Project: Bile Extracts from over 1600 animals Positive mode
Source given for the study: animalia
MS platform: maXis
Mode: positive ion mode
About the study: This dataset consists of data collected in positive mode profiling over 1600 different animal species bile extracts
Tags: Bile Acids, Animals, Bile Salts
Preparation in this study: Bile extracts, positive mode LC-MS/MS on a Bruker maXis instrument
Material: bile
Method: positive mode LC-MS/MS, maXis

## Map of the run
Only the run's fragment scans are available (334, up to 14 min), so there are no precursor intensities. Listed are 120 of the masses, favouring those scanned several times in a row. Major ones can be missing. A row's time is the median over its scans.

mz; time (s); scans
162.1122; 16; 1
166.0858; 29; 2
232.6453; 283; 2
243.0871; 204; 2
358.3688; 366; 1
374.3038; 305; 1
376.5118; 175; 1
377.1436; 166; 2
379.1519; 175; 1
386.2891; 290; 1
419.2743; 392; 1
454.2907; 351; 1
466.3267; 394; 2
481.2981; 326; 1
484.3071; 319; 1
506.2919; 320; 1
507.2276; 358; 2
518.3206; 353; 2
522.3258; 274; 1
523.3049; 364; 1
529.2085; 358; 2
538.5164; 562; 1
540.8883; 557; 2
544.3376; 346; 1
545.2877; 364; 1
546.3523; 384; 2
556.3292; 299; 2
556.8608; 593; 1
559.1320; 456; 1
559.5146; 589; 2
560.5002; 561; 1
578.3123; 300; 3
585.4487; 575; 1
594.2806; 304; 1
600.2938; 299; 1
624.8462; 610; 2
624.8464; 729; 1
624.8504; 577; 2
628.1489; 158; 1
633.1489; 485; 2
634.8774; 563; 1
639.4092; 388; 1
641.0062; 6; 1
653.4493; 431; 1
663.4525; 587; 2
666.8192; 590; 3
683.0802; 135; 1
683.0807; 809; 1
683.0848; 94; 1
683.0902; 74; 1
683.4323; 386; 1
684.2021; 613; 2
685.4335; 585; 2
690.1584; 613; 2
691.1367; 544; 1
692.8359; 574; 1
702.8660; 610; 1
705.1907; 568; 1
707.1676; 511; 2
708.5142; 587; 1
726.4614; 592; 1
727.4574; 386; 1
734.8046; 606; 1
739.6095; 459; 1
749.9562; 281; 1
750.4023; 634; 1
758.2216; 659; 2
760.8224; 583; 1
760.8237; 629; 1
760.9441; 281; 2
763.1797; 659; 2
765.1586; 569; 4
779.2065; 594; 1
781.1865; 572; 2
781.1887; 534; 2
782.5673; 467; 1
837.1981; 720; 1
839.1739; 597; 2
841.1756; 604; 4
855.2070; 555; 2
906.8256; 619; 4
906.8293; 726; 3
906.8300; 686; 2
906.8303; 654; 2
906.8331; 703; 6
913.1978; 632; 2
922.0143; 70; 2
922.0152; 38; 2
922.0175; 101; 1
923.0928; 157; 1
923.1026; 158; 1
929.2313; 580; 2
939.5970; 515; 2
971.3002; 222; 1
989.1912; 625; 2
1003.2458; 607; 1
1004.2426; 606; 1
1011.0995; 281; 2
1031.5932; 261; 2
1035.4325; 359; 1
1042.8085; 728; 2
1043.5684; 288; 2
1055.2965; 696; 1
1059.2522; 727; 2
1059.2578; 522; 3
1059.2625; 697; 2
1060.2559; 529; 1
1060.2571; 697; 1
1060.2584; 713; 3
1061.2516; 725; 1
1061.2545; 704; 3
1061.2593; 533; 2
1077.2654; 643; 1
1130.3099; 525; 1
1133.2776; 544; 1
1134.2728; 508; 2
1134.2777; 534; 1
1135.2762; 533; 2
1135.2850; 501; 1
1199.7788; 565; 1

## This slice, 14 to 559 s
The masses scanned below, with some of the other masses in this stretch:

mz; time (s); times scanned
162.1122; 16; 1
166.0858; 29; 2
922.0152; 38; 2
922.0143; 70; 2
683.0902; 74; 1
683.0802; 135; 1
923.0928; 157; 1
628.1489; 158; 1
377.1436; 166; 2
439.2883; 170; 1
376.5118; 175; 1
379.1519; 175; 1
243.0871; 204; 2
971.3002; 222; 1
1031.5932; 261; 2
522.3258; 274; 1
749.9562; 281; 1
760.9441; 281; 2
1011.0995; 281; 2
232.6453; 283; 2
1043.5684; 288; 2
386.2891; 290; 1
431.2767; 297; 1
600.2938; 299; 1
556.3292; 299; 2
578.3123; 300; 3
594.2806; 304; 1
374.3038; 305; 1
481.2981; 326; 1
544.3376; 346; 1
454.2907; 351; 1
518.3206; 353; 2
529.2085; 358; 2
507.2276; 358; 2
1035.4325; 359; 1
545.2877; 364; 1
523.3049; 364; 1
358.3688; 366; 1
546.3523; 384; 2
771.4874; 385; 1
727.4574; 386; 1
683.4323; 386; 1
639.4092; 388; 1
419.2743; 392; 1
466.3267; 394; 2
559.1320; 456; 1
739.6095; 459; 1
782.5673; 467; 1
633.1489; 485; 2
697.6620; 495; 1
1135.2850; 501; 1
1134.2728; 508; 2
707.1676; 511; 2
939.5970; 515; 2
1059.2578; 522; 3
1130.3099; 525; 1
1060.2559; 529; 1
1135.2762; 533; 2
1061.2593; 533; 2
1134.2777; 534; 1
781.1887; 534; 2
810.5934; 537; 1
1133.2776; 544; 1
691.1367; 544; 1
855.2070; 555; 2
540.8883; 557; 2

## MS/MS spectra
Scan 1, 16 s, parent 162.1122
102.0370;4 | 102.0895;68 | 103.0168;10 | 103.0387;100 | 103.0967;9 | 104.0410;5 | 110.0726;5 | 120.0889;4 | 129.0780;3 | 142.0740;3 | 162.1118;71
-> C7H16NO3+; most likely C7H16NO3 as [M]+. No structure assigned. This scan alone may not settle the call. (p = 0.74).
Chance of each structure for C7H16NO3 [M]+: 12% CC(=O)OC(O)C[N+](C)(C)C (in silico); 10% Carnitine, C[N+](C)(C)CC(O)CC(=O)O; 6% (2-hydroxy-3-methoxy-3-oxopropyl)-trimethylazanium, COC(=O)C(O)C[N+](C)(C)C; 72% other
Annotated peaks: 103.0387 C4H7O3+; 162.1118 C7H16NO3+ precursor

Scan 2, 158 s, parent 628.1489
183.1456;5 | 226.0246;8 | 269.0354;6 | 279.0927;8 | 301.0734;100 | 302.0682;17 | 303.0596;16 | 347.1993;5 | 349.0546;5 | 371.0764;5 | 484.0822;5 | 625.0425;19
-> Candidate ion formulas, none certain: C26H30NO17+ 0.61. If C26H30NO17+: fragments: 371.0764 C19H15O8+, 349.0546 C16H13O9+. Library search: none.

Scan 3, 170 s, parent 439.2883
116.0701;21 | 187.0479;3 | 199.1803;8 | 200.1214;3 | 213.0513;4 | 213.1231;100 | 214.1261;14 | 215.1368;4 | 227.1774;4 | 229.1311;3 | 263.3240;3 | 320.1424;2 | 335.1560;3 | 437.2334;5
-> [M+H]+ of C22H38N4O5; a weak lead is CCC(C)C(N)C(=O)NC(CC(C)C)C(=O)N1CCCC1C(=O)N1CCCC1C(=O)O or something close to it. (p = 0.51).
Chance of each structure for C22H38N4O5 [M+H]+: 15% CCC(C)C(N)C(=O)NC(CC(C)C)C(=O)N1CCCC1C(=O)N1CCCC1C(=O)O; 6% CCC(C)C(NC(=O)C(N)CC(C)C)C(=O)N1CCCC1C(=O)N1CCCC1C(=O)O (in silico); 5% CC(C)CC(N)C(=O)NC(CC(C)C)C(=O)N1CCCC1C(=O)N1CCCC1C(=O)O (in silico); 4% CCC(C)C(N)C(=O)NC(C(=O)N1CCCC1C(=O)N1CCCC1C(=O)O)C(C)CC (in silico); 70% other
Annotated peaks: 116.0701 C5H10NO2+; 199.1803 C11H23N2O+; 213.1231 C10H17N2O3+

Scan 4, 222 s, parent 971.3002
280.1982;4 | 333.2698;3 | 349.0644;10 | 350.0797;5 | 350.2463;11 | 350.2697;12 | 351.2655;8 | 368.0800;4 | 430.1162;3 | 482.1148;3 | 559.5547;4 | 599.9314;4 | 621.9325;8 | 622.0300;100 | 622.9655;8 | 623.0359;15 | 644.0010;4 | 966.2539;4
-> Best ion formula, uncertain: C48H52NaO20+. This ion alone may not settle the call. (p = 0.70)

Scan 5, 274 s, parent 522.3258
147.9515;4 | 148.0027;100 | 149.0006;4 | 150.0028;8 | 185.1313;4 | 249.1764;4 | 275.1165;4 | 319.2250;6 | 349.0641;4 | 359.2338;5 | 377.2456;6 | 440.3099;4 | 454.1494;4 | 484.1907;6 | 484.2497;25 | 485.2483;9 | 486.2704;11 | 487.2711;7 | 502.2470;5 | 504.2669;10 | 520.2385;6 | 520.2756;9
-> C29H48NO5S+; most likely C29H51NO7S as [M+H-2H2O]+. No structure assigned. This scan alone may not settle the call. (p = 0.74).
Annotated peaks: 319.2250 C20H31O3+; 359.2338 C26H31O+; 377.2456 C26H33O2+

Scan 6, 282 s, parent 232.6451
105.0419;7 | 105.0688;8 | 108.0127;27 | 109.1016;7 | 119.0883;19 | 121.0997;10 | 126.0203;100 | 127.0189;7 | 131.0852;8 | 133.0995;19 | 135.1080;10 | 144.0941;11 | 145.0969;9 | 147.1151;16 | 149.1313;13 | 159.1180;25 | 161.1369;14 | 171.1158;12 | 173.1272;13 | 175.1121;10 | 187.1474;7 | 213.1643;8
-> Formula: undetermined. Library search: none.

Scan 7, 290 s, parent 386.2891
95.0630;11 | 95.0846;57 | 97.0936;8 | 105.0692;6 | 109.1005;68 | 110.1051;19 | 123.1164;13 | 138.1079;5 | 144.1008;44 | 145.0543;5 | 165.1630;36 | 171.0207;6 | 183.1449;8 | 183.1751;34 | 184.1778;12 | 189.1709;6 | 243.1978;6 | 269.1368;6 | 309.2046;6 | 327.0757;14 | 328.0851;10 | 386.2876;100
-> C21H40NO5+; most likely C21H39NO5 as [M+H]+. No structure assigned. (p = 0.80).
Annotated peaks: 95.0846 C7H11+; 105.0692 C8H9+; 109.1005 C8H13+; 123.1164 C9H15+; 144.1008 C7H14NO2+; 165.1630 C12H21+; 183.1751 C12H23O+; 309.2046 C18H29O4+; 386.2876 C21H40NO5+ precursor

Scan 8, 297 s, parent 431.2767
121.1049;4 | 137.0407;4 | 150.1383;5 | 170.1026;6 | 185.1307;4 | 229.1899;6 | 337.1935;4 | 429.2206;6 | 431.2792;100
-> Ion formula C24H40NaO5+; adduct and structure open. This scan alone may not settle the call.

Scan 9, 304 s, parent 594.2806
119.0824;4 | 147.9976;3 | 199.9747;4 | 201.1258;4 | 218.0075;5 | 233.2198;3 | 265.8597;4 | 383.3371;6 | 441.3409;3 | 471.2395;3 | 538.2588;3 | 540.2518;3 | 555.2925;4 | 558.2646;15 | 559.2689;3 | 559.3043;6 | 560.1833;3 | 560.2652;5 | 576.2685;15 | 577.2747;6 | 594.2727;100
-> Losses from the precursor: H2O to 576.2685, 3 H2O to 540.2518. Formula: undetermined. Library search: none.

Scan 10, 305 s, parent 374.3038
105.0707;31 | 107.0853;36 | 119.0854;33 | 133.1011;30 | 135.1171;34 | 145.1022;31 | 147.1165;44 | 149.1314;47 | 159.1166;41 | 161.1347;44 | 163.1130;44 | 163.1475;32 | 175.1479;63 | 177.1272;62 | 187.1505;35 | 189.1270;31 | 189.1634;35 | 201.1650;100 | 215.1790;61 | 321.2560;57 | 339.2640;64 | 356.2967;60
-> Best ion formula, uncertain: C24H40NO2+. (p = 0.61).
Chance of each structure: 17% CC(CCC(N)=O)C1CCC2C3CC=C4CC(O)CCC4(C)C3CCC12C as [M+H]+; 8% CC(CCC(N)=O)C1CCC2C3C(O)CC4CC(O)CCC4(C)C3CCC12C as [M+H-H2O]+; 5% CC(CCC(N)=O)C1CCC2C3CC(O)C4CC(O)CCC4(C)C3CCC12C as [M+H-H2O]+ (in silico); 70% other
Annotated peaks: 105.0707 C8H9+; 107.0853 C8H11+; 119.0854 C9H11+; 133.1011 C10H13+; 135.1171 C10H15+; 145.1022 C11H13+; 147.1165 C11H15+; 149.1314 C11H17+; 159.1166 C12H15+; 163.1130 C11H15O+; 163.1475 C12H19+; 175.1479 C13H19+; 177.1272 C12H17O+; 189.1270 C13H17O+; 189.1634 C14H21+; 201.1650 C15H21+; 215.1790 C16H23+; 321.2560 C24H33+; 356.2967 C24H38NO+

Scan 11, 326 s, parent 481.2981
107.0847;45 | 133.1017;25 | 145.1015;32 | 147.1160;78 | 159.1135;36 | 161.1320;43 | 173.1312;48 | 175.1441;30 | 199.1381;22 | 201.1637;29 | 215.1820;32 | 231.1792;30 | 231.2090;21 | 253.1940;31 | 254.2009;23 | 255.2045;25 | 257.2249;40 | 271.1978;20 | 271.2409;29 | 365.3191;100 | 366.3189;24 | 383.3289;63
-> C27H45O5S+; most likely C27H48O7S as [M+H-2H2O]+. No structure assigned. (p = 0.80).
Annotated peaks: 107.0847 C8H11+; 133.1017 C10H13+; 145.1015 C11H13+; 147.1160 C11H15+; 161.1320 C12H17+; 173.1312 C13H17+; 201.1637 C15H21+; 215.1820 C13H27S+; 231.1792 C13H27OS+; 231.2090 C17H27+; 253.1940 C19H25+; 257.2249 C19H29+; 271.2409 C20H31+; 383.3289 C27H43O+

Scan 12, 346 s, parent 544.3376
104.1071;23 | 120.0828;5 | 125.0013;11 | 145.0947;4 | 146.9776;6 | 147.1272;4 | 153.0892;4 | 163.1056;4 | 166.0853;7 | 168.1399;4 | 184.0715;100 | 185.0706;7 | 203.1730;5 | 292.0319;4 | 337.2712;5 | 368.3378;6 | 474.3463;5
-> A weak lead: LPC 20:4, C28H50NO7P, [M+H]+. (p = 0.50).
Annotated peaks: 104.1071 C5H14NO+; 153.0892 C9H13O2+; 166.0853 C9H12NO2+; 184.0715 C5H15NO4P+; 337.2712 C21H37O3+

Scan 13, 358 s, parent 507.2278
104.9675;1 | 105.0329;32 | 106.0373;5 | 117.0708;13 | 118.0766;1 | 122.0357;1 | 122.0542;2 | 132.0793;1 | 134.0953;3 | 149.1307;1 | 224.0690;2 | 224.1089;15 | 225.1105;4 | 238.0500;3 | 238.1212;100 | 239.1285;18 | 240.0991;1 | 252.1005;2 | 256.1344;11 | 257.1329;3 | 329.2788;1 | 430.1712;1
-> C32H30N2O4, seen as [M+H]+. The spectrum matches Asperphenamate, c1ccccc1C(=O)NC(COC(=O)C(Cc1ccccc1)NC(=O)c1ccccc1)Cc1ccccc1 (MSI level 2).
Annotated peaks: 105.0329 C7H5O+ benzoyl; 117.0708 C9H9+; 134.0953 C9H12N+; 238.1212 C16H16NO+; 239.1285 C13H19O4+; 252.1005 C16H14NO2+; 256.1344 C16H18NO2+; 257.1329 C20H17+

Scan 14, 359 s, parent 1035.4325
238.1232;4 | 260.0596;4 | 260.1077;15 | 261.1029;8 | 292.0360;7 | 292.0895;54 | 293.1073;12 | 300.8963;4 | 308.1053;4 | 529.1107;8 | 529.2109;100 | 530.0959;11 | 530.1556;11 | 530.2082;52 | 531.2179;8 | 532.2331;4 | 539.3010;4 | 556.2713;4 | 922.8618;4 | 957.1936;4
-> Appears at about the same time as scan 13, and the two masses fit one molecule, C32H30N2O4, as [M+H]+ there and [2M+Na]+ here. So this ion is probably C64H60N4NaO8+.

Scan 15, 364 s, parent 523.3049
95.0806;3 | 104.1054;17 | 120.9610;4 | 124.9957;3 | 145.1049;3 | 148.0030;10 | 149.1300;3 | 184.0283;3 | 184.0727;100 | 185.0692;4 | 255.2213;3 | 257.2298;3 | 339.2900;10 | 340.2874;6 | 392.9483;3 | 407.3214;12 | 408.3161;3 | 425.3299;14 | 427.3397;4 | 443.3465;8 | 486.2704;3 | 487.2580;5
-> Losses from the precursor: H3PO4 to 425.3299. Small ions: 104.1054 C5H14NO+. Formula: undetermined. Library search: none.

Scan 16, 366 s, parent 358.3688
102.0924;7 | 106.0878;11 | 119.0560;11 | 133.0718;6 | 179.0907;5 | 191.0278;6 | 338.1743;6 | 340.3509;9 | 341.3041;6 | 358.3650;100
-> Ion formula C22H48NO2+; adduct and structure open. This scan alone may not settle the call.

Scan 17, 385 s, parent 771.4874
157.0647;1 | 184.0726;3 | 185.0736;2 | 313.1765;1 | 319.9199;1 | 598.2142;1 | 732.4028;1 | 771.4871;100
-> A weak lead: PS 34:5, C40H68NO10P, [M+NH4]+. This scan alone may not settle the call. (p = 0.68).
Annotated peaks: 157.0647 C11H9O+; 184.0726 C5H15NO4P+; 771.4871 C40H72N2O10P+ precursor

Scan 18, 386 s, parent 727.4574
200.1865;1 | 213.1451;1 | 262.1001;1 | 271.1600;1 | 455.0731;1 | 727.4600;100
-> Best ion formula, uncertain: C37H68NaO12+. This ion alone may not settle the call.

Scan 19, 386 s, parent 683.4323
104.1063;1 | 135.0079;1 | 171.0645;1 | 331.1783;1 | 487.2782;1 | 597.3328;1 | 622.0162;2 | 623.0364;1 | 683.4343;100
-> Best ion formula, uncertain: C35H64NaO11+. This ion alone may not settle the call.

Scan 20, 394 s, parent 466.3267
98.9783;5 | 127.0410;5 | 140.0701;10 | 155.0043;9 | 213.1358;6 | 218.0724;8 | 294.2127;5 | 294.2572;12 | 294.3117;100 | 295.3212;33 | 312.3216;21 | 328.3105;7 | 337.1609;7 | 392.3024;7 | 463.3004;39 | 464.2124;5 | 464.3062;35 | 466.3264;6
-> Ion formula C23H49NO6P+; adduct and structure open.

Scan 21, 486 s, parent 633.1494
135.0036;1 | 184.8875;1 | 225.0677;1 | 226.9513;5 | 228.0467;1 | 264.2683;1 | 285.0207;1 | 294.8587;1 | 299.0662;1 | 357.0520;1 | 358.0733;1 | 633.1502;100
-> Likely siloxane background ion. This scan alone may not settle the call. (p = 0.93)

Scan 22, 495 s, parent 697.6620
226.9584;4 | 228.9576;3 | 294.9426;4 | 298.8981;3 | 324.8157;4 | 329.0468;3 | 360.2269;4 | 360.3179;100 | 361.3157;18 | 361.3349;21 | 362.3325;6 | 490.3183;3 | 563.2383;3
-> Ion formula C44H86N2NaO2+; adduct and structure open. This ion alone may not settle the call. Some main peaks are unassigned, so the spectrum may be mixed.

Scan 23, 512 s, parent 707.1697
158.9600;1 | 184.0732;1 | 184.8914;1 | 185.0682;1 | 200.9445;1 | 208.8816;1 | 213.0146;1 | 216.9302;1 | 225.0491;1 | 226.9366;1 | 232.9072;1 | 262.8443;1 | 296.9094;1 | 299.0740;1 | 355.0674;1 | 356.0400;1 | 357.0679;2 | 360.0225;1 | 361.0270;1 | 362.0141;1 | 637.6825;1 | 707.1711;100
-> Likely siloxane background ion. This scan alone may not settle the call. (p = 0.93)

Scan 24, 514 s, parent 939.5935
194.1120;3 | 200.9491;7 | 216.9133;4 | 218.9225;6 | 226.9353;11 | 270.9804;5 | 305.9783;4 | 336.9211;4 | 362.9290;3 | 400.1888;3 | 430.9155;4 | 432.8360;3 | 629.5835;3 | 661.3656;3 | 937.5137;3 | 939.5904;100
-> Best ion formula, uncertain: C51H88O13P+. This scan alone may not settle the call.

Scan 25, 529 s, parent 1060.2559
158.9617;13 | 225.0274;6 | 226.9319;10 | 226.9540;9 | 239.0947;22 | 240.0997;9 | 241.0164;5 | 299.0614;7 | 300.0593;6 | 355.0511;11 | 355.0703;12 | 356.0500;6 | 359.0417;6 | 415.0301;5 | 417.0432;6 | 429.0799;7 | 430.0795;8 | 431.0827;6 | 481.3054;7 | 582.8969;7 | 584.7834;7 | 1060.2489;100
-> Likely siloxane background ion. This scan alone may not settle the call. (p = 0.93)

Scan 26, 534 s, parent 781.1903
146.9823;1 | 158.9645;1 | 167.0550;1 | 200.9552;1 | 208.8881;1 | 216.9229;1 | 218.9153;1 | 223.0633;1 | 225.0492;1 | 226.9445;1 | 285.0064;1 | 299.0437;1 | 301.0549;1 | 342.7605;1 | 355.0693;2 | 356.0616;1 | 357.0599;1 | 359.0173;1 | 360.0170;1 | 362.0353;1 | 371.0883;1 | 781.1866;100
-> Likely siloxane background ion. This scan alone may not settle the call. (p = 0.93)

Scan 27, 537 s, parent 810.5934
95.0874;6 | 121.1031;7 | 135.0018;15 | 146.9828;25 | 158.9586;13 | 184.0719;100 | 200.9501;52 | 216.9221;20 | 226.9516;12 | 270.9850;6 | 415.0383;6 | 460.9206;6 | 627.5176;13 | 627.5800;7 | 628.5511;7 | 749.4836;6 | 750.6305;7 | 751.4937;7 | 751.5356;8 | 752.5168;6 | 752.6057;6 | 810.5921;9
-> Best ion formula, uncertain: C46H85NO8P+. (p = 0.61).
Annotated peaks: 146.9828 C4H4O4P+; 184.0719 C5H15NO4P+; 627.5800 C39H80O3P+; 752.5168 C42H75NO8P+; 810.5921 C46H85NO8P+ precursor

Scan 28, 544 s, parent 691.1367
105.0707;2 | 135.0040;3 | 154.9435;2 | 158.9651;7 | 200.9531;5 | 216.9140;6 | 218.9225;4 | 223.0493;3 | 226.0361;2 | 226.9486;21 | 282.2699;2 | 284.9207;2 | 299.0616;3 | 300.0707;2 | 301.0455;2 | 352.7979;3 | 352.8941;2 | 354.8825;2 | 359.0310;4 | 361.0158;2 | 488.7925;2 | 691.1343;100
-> Likely inorganic or metal-containing ion. This scan alone may not settle the call. (p = 0.76)

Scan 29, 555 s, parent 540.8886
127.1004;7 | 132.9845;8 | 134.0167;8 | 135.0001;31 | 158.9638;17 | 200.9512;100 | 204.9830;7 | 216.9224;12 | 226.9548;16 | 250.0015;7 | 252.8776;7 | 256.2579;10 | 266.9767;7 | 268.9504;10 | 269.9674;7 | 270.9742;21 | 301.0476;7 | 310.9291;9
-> Likely inorganic or metal-containing ion. (p = 0.80)

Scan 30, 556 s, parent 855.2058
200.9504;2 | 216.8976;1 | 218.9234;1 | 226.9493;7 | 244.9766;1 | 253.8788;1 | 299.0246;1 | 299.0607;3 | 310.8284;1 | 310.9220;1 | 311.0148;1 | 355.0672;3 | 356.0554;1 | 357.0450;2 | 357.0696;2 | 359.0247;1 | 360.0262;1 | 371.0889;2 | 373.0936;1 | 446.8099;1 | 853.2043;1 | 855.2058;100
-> Best ion formula, uncertain: C42H40NaO18+. This scan alone may not settle the call. (p = 0.78).
Annotated peaks: 299.0246 C8H11O12+; 311.0148 C14H8NaO7+; 355.0672 C15H15O10+; 855.2058 C42H40NaO18+ precursor

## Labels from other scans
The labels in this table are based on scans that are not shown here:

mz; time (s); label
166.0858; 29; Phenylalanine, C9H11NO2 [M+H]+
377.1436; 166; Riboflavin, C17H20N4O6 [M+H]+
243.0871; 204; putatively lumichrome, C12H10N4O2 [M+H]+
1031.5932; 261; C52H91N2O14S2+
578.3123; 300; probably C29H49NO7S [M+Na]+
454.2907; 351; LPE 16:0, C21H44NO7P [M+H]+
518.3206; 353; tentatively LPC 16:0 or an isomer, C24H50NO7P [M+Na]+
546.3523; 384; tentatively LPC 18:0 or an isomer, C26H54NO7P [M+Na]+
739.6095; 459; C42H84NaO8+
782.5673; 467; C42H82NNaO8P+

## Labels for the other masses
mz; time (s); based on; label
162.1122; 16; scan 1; probably C7H16NO3 [M]+
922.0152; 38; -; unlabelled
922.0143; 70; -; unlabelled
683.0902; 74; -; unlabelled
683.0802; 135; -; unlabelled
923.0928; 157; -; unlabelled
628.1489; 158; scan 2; unlabelled
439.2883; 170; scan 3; tentatively CCC(C)C(N)C(=O)NC(CC(C)C)C(=O)N1CCCC1C(=O)N1CCCC1C(=O)O or an isomer, C22H38N4O5 [M+H]+
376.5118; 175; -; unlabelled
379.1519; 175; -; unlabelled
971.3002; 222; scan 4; tentatively C48H52NaO20+
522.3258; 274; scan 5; probably C29H51NO7S [M+H-2H2O]+
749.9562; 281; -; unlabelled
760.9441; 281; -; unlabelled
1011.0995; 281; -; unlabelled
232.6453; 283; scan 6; unlabelled
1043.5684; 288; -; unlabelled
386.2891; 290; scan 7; probably C21H39NO5 [M+H]+
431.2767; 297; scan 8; probably C24H40NaO5+
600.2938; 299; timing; probably [M+2Na-H]+ of the molecule that gives 578.3123 (C29H49NO7S)
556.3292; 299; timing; probably [M+H]+ of the molecule that gives 578.3123 (C29H49NO7S)
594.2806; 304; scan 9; unlabelled
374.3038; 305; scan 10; tentatively C24H40NO2+
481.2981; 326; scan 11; probably C27H48O7S [M+H-2H2O]+
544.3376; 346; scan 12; tentatively LPC 20:4, C28H50NO7P [M+H]+
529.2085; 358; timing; probably [M+Na]+ of the molecule that gives 507.2276 (putatively Asperphenamate)
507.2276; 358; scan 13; putatively Asperphenamate, C32H30N2O4 [M+H]+
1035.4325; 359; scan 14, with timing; probably [2M+Na]+ of the molecule that gives 507.2276 (putatively Asperphenamate)
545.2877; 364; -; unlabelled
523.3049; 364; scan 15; unlabelled
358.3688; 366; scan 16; probably C22H48NO2+
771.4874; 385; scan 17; tentatively PS 34:5, C40H68NO10P [M+NH4]+
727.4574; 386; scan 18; tentatively C37H68NaO12+
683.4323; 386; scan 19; tentatively C35H64NaO11+
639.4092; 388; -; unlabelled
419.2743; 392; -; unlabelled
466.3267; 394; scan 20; probably C23H49NO6P+
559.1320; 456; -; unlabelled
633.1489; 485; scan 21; probably a siloxane background ion
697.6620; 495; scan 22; probably C44H86N2NaO2+ (the spectrum may be mixed)
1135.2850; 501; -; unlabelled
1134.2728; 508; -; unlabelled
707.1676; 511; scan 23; probably a siloxane background ion
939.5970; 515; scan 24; tentatively C51H88O13P+
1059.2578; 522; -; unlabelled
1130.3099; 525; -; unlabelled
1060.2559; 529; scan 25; probably a siloxane background ion
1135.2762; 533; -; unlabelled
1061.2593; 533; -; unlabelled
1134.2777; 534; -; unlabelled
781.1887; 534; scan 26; probably a siloxane background ion
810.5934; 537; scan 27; tentatively C46H85NO8P+
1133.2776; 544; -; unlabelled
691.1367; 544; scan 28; probably an inorganic or metal-containing ion
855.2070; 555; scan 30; tentatively C42H40NaO18+
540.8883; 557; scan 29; probably an inorganic or metal-containing ion

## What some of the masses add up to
- At 300 s, 3 masses probably come from one molecule, C29H49NO7S: 578.3123 [M+Na]+, 556.3292 [M+H]+ and 600.2938 [M+2Na-H]+.
- At 358 s, 3 masses probably come from one molecule, putatively Asperphenamate (C32H30N2O4): 507.2276 [M+H]+, 529.2085 [M+Na]+ and 1035.4325 [2M+Na]+.